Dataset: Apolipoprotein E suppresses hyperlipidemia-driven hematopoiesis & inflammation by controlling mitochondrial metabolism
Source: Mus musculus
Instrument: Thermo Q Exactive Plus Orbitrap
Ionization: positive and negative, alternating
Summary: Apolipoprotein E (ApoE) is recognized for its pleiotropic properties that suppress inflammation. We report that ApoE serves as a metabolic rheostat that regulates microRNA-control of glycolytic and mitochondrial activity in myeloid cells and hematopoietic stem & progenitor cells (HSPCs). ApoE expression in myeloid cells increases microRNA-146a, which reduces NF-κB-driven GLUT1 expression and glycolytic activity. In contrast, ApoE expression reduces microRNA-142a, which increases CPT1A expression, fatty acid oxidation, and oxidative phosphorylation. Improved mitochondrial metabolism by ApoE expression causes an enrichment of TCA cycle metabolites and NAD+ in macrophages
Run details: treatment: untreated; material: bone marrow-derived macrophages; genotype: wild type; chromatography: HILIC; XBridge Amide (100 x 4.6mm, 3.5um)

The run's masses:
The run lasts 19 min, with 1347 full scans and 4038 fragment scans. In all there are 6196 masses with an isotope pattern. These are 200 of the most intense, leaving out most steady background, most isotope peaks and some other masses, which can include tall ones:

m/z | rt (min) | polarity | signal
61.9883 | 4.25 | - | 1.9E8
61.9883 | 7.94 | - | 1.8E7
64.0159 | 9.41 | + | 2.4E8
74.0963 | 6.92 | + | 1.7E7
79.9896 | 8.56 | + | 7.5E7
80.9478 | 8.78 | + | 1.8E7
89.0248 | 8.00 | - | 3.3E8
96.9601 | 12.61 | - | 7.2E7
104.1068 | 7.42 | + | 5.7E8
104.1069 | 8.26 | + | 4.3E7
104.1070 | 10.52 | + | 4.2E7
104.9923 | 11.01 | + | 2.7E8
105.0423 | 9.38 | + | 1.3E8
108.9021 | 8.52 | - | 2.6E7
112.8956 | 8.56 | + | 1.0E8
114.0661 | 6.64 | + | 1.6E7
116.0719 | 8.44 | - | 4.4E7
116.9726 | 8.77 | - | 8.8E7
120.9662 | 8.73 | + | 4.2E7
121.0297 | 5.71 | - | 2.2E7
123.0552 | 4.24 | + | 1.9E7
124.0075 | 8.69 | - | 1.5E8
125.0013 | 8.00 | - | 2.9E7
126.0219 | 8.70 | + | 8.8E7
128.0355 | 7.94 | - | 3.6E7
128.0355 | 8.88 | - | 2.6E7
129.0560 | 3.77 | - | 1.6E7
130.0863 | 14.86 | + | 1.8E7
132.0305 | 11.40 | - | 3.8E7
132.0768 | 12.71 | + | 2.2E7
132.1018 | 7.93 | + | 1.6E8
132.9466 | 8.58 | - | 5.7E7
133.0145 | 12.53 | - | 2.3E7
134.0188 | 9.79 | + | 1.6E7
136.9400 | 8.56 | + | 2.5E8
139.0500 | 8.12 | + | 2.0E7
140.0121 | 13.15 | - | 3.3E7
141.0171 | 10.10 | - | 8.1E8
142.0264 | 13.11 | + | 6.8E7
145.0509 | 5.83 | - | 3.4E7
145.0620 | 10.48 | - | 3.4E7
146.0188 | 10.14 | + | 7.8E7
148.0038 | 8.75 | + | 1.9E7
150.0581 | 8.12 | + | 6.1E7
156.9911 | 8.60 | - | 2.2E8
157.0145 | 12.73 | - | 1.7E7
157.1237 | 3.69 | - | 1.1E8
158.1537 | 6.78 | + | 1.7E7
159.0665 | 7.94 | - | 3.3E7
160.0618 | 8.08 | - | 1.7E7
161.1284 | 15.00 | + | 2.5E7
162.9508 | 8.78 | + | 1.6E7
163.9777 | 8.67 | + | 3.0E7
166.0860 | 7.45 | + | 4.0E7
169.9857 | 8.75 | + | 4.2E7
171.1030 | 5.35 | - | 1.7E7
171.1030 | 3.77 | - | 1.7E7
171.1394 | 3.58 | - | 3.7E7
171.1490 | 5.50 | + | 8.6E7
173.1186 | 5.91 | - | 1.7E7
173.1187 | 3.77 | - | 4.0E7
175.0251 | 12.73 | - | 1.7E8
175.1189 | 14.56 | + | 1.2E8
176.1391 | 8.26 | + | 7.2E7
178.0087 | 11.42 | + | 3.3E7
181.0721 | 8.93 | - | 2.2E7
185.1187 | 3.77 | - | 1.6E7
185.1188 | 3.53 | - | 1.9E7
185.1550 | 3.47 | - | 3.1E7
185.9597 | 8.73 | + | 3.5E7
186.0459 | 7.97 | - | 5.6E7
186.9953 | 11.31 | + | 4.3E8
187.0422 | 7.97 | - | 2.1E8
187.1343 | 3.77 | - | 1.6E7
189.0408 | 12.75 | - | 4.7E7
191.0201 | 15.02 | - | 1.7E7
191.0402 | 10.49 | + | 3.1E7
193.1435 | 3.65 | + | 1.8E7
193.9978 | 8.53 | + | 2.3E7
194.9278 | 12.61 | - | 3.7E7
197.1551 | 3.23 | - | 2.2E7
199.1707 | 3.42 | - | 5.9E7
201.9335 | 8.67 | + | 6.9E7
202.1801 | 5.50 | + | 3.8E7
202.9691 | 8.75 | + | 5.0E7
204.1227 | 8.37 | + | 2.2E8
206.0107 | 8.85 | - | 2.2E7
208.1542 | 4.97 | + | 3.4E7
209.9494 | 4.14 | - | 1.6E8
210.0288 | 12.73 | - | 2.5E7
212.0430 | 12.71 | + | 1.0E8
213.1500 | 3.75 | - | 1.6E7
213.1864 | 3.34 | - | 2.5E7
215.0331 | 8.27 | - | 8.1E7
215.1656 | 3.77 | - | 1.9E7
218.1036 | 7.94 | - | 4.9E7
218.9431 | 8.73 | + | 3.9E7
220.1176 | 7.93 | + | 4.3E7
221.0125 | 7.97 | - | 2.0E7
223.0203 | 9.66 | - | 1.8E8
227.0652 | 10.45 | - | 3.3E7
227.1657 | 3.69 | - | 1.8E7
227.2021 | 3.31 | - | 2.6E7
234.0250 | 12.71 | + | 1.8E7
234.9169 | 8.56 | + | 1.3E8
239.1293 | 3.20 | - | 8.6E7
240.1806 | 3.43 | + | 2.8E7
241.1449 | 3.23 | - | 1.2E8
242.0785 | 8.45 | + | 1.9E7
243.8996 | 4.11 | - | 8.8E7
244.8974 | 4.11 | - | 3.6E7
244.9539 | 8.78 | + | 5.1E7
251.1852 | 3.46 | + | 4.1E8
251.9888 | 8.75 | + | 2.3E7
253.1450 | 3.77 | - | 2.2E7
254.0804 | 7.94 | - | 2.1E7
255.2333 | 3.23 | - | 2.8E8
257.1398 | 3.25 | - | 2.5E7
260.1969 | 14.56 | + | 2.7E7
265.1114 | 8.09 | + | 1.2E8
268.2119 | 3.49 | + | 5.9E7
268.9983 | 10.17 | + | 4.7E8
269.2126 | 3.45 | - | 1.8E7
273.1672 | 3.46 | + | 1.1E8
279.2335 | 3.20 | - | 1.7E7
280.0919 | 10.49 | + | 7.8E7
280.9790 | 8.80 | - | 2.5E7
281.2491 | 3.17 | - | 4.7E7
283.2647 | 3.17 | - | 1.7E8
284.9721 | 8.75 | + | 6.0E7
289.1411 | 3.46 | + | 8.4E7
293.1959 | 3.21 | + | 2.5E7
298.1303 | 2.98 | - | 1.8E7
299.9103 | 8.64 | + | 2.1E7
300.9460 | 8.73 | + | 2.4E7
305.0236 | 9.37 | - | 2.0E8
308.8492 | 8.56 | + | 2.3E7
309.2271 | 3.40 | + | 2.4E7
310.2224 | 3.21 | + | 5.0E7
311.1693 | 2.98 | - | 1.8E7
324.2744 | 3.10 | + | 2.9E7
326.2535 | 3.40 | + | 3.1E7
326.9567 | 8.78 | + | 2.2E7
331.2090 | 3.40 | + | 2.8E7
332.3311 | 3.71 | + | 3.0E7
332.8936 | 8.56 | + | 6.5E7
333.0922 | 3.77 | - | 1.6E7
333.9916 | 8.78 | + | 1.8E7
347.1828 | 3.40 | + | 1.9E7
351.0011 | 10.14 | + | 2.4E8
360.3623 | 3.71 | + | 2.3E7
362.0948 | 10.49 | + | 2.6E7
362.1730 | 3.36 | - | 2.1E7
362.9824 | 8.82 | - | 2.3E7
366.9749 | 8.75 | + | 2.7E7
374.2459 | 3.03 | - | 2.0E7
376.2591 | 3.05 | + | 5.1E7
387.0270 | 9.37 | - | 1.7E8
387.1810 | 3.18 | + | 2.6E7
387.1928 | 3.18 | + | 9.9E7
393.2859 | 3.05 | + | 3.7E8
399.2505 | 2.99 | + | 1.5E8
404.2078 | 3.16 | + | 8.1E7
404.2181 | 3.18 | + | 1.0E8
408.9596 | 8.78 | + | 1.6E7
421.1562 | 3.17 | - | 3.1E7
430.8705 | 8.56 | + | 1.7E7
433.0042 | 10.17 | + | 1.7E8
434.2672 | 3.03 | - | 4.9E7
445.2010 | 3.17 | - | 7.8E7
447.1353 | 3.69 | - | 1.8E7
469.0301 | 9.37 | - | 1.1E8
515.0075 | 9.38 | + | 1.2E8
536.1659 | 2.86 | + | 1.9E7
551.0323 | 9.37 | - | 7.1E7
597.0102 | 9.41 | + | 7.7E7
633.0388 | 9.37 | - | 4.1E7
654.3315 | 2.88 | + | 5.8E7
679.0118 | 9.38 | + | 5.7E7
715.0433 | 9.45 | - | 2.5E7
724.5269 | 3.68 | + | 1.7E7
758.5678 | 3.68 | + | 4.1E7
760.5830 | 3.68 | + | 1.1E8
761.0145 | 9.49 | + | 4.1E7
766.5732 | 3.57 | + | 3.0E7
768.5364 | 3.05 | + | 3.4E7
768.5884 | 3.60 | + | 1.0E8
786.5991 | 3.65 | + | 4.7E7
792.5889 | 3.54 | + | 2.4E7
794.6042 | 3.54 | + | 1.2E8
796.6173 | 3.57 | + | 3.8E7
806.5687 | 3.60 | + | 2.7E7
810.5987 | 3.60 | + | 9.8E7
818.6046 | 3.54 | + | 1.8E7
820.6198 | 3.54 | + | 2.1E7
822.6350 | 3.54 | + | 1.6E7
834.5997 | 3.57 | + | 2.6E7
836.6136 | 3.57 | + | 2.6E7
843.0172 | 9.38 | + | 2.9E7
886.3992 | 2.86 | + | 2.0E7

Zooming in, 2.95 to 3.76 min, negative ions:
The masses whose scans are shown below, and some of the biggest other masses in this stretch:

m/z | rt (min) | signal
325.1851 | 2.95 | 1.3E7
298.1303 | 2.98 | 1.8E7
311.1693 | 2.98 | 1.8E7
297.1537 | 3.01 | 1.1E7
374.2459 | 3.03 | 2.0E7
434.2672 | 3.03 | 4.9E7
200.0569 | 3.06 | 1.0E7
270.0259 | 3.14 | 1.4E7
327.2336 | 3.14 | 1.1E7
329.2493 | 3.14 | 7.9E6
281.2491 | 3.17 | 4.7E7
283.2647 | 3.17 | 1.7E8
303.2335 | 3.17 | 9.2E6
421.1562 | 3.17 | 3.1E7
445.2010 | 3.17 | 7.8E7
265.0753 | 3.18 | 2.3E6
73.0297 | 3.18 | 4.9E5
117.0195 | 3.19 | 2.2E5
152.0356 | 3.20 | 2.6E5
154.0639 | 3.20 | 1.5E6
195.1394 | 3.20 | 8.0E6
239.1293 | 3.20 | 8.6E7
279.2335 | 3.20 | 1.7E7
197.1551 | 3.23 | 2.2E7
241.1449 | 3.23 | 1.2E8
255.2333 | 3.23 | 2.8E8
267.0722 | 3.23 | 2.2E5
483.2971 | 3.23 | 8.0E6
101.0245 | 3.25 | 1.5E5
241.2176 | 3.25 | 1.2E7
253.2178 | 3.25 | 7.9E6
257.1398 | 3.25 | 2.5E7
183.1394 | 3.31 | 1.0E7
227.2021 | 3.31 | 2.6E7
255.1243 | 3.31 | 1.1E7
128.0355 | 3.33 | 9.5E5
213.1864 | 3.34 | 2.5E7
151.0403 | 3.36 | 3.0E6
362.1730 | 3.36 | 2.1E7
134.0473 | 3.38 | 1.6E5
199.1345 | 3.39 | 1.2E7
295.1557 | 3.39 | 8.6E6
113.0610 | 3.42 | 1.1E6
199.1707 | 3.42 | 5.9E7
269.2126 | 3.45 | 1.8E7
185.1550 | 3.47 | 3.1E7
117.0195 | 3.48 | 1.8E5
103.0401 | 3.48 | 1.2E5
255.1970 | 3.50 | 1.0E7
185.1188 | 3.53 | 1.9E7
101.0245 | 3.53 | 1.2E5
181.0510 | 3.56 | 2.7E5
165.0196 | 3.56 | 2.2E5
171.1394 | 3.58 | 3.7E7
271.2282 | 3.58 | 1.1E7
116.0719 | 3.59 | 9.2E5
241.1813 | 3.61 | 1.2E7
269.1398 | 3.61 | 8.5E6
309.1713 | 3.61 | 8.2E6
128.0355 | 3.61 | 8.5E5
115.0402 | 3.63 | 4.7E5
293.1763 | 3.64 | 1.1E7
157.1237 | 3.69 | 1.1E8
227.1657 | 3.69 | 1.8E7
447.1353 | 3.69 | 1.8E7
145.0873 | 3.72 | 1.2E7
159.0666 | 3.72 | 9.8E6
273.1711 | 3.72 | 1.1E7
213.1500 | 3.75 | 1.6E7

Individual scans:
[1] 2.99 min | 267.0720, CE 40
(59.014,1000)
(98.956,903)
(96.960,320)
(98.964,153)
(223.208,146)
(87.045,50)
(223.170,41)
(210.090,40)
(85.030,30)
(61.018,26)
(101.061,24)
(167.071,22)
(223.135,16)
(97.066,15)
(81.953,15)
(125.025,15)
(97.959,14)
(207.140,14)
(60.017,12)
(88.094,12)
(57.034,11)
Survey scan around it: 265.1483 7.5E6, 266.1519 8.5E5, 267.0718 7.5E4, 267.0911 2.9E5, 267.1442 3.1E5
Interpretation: By mass alone: 87.045 C4H7O2-, 59.014 C2H3O2-. The spectrum may be mixed.

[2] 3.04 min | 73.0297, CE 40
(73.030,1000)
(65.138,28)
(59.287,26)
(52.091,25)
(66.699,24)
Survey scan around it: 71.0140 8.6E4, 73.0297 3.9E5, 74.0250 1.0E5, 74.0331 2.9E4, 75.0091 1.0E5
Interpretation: Ion formula C3H5O2-; adduct and structure open. May be an in-source fragment.

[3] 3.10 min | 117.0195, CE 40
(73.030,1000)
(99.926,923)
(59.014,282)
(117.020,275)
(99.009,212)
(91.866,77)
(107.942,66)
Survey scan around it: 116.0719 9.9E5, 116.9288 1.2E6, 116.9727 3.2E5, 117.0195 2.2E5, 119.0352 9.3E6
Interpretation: Ion formula C4H5O4-; adduct and structure open.
Peak assignments:
m/z 59.014 C2H3O2- (C2H2O2 lost)
m/z 73.030 C3H5O2- (CO2 lost)
m/z 99.009 C4H3O3- (H2O lost)
m/z 117.020 C4H5O4- (precursor)

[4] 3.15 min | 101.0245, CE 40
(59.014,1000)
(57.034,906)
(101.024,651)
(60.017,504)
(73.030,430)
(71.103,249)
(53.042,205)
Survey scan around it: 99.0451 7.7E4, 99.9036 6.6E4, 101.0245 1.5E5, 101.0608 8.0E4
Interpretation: Ion formula C4H5O3-; adduct and structure open.
Peak assignments:
m/z 57.034 C3H5O- (CO2 lost)
m/z 59.014 C2H3O2- (C2H2O lost)
m/z 73.030 C3H5O2- (CO lost)
m/z 101.024 C4H5O3- (precursor)

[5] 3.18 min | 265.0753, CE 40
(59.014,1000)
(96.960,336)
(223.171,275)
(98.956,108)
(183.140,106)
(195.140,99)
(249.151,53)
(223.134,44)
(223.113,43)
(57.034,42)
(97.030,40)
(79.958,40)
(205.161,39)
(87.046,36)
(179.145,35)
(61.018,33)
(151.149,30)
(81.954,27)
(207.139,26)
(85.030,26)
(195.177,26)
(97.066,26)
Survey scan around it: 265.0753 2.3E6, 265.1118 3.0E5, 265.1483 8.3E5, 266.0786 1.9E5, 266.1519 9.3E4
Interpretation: Tentative composition C10H17O6S-.
Peak assignments:
m/z 57.034 C3H5O-
m/z 59.014 C2H3O2-
m/z 96.960 HO4S- (C10H16O2 lost)

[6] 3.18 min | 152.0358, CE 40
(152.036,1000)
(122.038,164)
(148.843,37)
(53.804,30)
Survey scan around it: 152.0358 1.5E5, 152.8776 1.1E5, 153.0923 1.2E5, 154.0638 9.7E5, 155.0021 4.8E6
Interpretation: Ion formula C7H6NO3-; adduct and structure open. This scan alone may not settle the call.

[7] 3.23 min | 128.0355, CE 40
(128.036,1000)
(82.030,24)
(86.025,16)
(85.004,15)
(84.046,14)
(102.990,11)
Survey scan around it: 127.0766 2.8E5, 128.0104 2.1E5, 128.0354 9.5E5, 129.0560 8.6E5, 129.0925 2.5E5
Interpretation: Ion formula C5H6NO3-; adduct and structure open.
Peak assignments:
m/z 82.030 C4H4NO- (CH2O2 lost)
m/z 84.046 C4H6NO- (CO2 lost)
m/z 86.025 C3H4NO2- (C2H2O lost)
m/z 128.036 C5H6NO3- (precursor)

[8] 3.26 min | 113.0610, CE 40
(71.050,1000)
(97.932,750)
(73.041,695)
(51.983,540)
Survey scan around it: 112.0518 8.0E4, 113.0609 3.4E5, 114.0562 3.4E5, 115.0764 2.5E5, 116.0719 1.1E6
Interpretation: Ion C6H9O2-, likely [M-H]- of C6H10O2; structure open. Some main peaks are unassigned, so the spectrum may be mixed.

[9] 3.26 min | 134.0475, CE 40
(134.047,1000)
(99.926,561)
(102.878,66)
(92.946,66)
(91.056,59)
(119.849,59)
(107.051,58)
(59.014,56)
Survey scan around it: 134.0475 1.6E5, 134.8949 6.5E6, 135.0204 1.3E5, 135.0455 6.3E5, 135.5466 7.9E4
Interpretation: Tentative composition C5H4N5-.

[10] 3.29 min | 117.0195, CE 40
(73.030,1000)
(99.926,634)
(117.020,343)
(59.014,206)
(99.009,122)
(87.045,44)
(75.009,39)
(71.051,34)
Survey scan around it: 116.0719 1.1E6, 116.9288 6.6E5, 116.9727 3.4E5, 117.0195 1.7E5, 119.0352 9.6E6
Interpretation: Ion formula C4H5O4-; adduct and structure open.
Peak assignments:
m/z 59.014 C2H3O2- (C2H2O2 lost)
m/z 73.030 C3H5O2- (CO2 lost)
m/z 99.009 C4H3O3- (H2O lost)
m/z 117.020 C4H5O4- (precursor)

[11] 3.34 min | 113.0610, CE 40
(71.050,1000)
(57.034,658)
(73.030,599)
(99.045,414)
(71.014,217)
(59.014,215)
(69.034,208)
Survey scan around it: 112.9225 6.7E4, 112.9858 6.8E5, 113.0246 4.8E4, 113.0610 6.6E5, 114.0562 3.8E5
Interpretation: Ion C6H9O2-, likely [M-H]- of C6H10O2; structure open.
Peak assignments:
m/z 57.034 C3H5O- (C3H4O lost)
m/z 59.014 C2H3O2- (C4H6 lost)
m/z 69.034 C4H5O- (C2H4O lost)
m/z 71.014 C3H3O2- (C3H6 lost)
m/z 71.050 C4H7O- (C2H2O lost)
m/z 73.030 C3H5O2- (C3H4 lost)
m/z 99.045 C5H7O2- (CH2 lost)

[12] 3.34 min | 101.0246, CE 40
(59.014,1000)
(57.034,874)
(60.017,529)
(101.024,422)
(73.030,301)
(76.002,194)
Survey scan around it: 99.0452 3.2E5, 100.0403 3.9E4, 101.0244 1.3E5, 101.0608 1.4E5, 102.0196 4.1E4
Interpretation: Ion formula C4H5O3-; adduct and structure open.
Peak assignments:
m/z 57.034 C3H5O- (CO2 lost)
m/z 59.014 C2H3O2- (C2H2O lost)
m/z 73.030 C3H5O2- (CO lost)
m/z 101.024 C4H5O3- (precursor)

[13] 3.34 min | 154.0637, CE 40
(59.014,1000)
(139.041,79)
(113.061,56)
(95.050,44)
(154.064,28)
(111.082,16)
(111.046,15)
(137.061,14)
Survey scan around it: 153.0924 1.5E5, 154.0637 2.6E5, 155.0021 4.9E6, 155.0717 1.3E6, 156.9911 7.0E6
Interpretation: By mass alone: 139.041 C7H7O3-, 113.061 C6H9O2-, 59.014 C2H3O2-.

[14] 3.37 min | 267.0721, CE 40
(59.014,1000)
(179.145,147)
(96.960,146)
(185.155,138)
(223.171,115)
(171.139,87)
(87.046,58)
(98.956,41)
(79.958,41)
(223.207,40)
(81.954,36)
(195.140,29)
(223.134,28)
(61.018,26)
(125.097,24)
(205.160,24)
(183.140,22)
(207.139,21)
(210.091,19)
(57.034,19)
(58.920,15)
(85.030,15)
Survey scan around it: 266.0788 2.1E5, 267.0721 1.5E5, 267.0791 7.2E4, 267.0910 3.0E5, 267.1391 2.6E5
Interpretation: By mass alone: 87.046 C4H7O2-, 59.014 C2H3O2-. Tentative formulas, best first: C9H15O9-, score 0.23; C10H19O4S2-, score 0.15. The spectrum may be mixed.

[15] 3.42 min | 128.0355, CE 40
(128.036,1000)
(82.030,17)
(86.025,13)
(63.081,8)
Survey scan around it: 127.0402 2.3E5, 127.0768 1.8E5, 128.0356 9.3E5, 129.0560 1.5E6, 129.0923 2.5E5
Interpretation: Ion formula C5H6NO3-; adduct and structure open.
Peak assignments:
m/z 82.030 C4H4NO- (CH2O2 lost)
m/z 86.025 C3H4NO2- (C2H2O lost)
m/z 128.036 C5H6NO3- (precursor)

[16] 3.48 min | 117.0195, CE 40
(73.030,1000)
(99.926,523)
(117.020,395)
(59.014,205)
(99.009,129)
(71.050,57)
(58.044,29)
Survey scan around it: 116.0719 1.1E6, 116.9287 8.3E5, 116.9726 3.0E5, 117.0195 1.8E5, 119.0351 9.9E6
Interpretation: Ion formula C4H5O4-; adduct and structure open.
Peak assignments:
m/z 59.014 C2H3O2- (C2H2O2 lost)
m/z 73.030 C3H5O2- (CO2 lost)
m/z 99.009 C4H3O3- (H2O lost)
m/z 117.020 C4H5O4- (precursor)

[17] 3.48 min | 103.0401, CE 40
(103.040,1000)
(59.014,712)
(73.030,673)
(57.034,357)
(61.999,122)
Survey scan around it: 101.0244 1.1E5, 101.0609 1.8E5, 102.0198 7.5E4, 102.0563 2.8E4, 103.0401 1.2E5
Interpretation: Ion formula C4H7O3-; adduct and structure open. Likely class: Organooxygen compounds.
Peak assignments:
m/z 57.034 C3H5O- (CH2O2 lost)
m/z 59.014 C2H3O2- (C2H4O lost)
m/z 73.030 C3H5O2- (CH2O lost)
m/z 103.040 C4H7O3- (precursor)

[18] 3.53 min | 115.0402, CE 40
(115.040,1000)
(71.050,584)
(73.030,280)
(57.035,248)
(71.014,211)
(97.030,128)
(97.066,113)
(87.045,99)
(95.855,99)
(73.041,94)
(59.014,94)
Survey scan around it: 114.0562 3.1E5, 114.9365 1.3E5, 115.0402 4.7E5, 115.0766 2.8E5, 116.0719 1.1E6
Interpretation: Ion C5H7O3-, likely [M-H]- of C5H8O3; structure open.
Structure candidates for C5H8O3 [M-H]-, most likely first:
5-oxopentanoate, O=CCCCC(=O)O 11%
Levulinic acid, CC(=O)CCC(=O)O 10%
3-hydroxypentane-2,4-dione, CC(=O)C(O)C(C)=O 6%
something else 73%
Peak assignments:
m/z 57.035 C3H5O- (C2H2O2 lost)
m/z 59.014 C2H3O2- (C3H4O lost)
m/z 71.014 C3H3O2- (C2H4O lost)
m/z 71.050 C4H7O- (CO2 lost)
m/z 73.030 C3H5O2- (C2H2O lost)
m/z 87.045 C4H7O2- (CO lost)
m/z 97.030 C5H5O2- (H2O lost)
m/z 115.040 C5H7O3- (precursor)

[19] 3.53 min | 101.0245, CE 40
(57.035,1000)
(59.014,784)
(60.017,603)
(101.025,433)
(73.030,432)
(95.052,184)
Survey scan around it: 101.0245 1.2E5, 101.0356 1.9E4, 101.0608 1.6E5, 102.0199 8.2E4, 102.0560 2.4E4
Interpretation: Ion formula C4H5O3-; adduct and structure open.
Peak assignments:
m/z 57.035 C3H5O- (CO2 lost)
m/z 59.014 C2H3O2- (C2H2O lost)
m/z 73.030 C3H5O2- (CO lost)
m/z 101.025 C4H5O3- (precursor)

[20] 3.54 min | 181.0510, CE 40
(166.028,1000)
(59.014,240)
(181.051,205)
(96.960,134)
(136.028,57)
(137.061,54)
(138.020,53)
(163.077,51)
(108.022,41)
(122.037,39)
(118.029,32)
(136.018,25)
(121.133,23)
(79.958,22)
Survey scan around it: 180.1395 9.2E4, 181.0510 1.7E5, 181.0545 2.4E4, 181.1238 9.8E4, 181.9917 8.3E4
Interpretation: Ion formula C9H9O4-; adduct and structure open.
Peak assignments:
m/z 59.014 C2H3O2- (C7H6O2 lost)
m/z 137.061 C8H9O2- (CO2 lost)
m/z 166.028 C8H6O4-•
m/z 181.051 C9H9O4- (precursor)

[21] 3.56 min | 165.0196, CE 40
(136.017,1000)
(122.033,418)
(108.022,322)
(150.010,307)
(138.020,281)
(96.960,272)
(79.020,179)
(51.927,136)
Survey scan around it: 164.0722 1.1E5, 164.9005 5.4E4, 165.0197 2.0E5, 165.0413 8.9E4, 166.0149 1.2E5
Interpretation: Ion formula C8H5O4-; adduct and structure open.
Structure candidates for C8H6O4 [M-H]-, most likely first:
Fomecin b, O=Cc1ccc(O)c(O)c1C=O 12%
4,5-dihydroxybenzene-1,3-dicarbaldehyde, O=Cc1cc(O)c(O)c(C=O)c1 9%
O=Cc1cc2c(cc1O)OCO2 5%
3,6-dihydroxyphthalaldehyde, O=Cc1c(O)ccc(O)c1C=O (in silico) 4%
something else 70%
Peak assignments:
m/z 79.020 C5H3O- (C3H2O3 lost)
m/z 108.022 C6H4O2-•
m/z 136.017 C7H4O3-•

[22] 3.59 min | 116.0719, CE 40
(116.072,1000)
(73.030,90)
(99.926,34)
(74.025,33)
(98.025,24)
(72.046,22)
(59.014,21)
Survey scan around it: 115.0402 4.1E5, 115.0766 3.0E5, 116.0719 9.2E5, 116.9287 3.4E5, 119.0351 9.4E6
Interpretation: Ion formula C5H10NO2-; adduct and structure open. Likely class: Carboxylic acids and derivatives.
Peak assignments:
m/z 59.014 C2H3O2- (C3H7N lost)
m/z 72.046 C3H6NO- (C2H4O lost)
m/z 73.030 C3H5O2- (C2H5N lost)
m/z 74.025 C2H4NO2- (C3H6 lost)
m/z 116.072 C5H10NO2- (precursor)

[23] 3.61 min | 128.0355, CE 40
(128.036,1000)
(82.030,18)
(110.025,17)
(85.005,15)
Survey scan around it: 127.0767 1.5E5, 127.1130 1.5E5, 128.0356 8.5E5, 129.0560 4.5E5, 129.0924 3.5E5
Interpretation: Ion formula C5H6NO3-; adduct and structure open.
Peak assignments:
m/z 82.030 C4H4NO- (CH2O2 lost)
m/z 110.025 C5H4NO2- (H2O lost)
m/z 128.036 C5H6NO3- (precursor)

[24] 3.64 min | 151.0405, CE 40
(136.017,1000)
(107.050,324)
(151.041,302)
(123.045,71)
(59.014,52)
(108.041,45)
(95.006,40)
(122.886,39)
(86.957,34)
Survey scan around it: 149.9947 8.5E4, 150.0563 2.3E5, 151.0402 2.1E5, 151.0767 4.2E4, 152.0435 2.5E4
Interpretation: Ion C8H7O3-, likely [M-H]- of C8H8O3; structure open.
Structure candidates for C8H8O3 [M-H]-, most likely first:
COC1=CC(=CO)C=CC1=O 21%
Ortho-Vanillin, COc1cccc(C=O)c1O 7%
3-Methoxytropolone, COc1ccccc(O)c1=O 4%
2-Hydroxy-5-methoxybenzaldehyde, COc1ccc(O)c(C=O)c1 4%
something else 64%
Peak assignments:
m/z 59.014 C2H3O2- (C6H4O lost)
m/z 107.050 C7H7O- (CO2 lost)
m/z 123.045 C7H7O2- (CO lost)
m/z 136.017 C7H4O3-•
m/z 151.041 C8H7O3- (precursor)

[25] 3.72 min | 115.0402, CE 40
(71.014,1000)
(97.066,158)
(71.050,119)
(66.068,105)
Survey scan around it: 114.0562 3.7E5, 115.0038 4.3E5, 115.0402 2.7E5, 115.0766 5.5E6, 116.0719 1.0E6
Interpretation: Ion C5H7O3-, likely [M-H]- of C5H8O3; structure open.
Structure candidates for C5H8O3 [M-H]-, most likely first:
4-methyloxetane-2-carboxylic acid, CC1CC(C(=O)O)O1 7%
4-hydroxy-2-methylbut-2-enoic acid, CC(=CCO)C(=O)O 7%
2-Oxopentanoic acid, CCCC(=O)C(=O)O 3%
something else 83%
Peak assignments:
m/z 71.014 C3H3O2- (C2H4O lost)
m/z 71.050 C4H7O- (CO2 lost)

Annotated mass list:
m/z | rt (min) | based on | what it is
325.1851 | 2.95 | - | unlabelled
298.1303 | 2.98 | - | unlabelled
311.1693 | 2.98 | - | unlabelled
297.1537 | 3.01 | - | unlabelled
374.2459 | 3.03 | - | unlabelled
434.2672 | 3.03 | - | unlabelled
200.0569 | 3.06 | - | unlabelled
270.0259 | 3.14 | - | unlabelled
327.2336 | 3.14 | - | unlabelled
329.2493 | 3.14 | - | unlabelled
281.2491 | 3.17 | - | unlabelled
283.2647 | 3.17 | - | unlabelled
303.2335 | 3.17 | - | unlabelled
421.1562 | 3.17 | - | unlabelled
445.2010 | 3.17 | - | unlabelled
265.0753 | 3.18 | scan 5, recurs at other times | tentatively C10H17O6S- (perhaps background, or a peak's tail)
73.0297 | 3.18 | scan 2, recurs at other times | probably C3H5O2- (perhaps background, or a peak's tail)
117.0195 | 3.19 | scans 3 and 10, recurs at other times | C4H5O4- (perhaps background, or a peak's tail)
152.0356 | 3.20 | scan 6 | probably C7H6NO3-
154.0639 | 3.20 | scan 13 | unlabelled
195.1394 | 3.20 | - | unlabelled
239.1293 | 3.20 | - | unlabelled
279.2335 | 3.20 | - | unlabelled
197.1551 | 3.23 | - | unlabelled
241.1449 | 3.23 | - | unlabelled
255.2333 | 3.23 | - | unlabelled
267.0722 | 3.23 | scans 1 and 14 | unlabelled
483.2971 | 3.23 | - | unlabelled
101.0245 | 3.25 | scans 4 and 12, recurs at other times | C4H5O3- (perhaps background, or a peak's tail)
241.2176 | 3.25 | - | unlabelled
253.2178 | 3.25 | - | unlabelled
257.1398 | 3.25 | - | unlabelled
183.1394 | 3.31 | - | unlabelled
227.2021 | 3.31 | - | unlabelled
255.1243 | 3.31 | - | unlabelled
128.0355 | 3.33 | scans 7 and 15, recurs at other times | C5H6NO3- (perhaps background, or a peak's tail)
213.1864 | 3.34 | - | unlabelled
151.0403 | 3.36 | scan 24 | probably C8H8O3 [M-H]-
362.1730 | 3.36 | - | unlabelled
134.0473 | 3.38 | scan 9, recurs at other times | tentatively C5H4N5- (perhaps background, or a peak's tail)
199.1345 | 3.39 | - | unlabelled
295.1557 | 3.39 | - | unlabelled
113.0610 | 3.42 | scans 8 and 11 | probably C6H10O2 [M-H]- (the spectrum may be mixed)
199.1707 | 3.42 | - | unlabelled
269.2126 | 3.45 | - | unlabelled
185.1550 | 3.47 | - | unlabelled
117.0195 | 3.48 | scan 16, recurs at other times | C4H5O4- (perhaps background, or a peak's tail)
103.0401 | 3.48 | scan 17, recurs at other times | C4H7O3- (perhaps background, or a peak's tail)
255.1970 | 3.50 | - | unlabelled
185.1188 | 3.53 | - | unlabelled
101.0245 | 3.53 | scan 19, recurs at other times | C4H5O3- (perhaps background, or a peak's tail)
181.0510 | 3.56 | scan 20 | C9H9O4-
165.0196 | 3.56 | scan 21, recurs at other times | C8H5O4- (perhaps background, or a peak's tail)
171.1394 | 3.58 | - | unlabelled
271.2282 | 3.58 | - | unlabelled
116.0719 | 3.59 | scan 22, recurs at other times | C5H10NO2- (perhaps background, or a peak's tail)
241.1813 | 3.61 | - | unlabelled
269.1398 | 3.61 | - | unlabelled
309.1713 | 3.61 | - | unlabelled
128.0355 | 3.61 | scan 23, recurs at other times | C5H6NO3- (perhaps background, or a peak's tail)
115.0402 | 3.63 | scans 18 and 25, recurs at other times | probably C5H8O3 [M-H]- (perhaps background, or a peak's tail)
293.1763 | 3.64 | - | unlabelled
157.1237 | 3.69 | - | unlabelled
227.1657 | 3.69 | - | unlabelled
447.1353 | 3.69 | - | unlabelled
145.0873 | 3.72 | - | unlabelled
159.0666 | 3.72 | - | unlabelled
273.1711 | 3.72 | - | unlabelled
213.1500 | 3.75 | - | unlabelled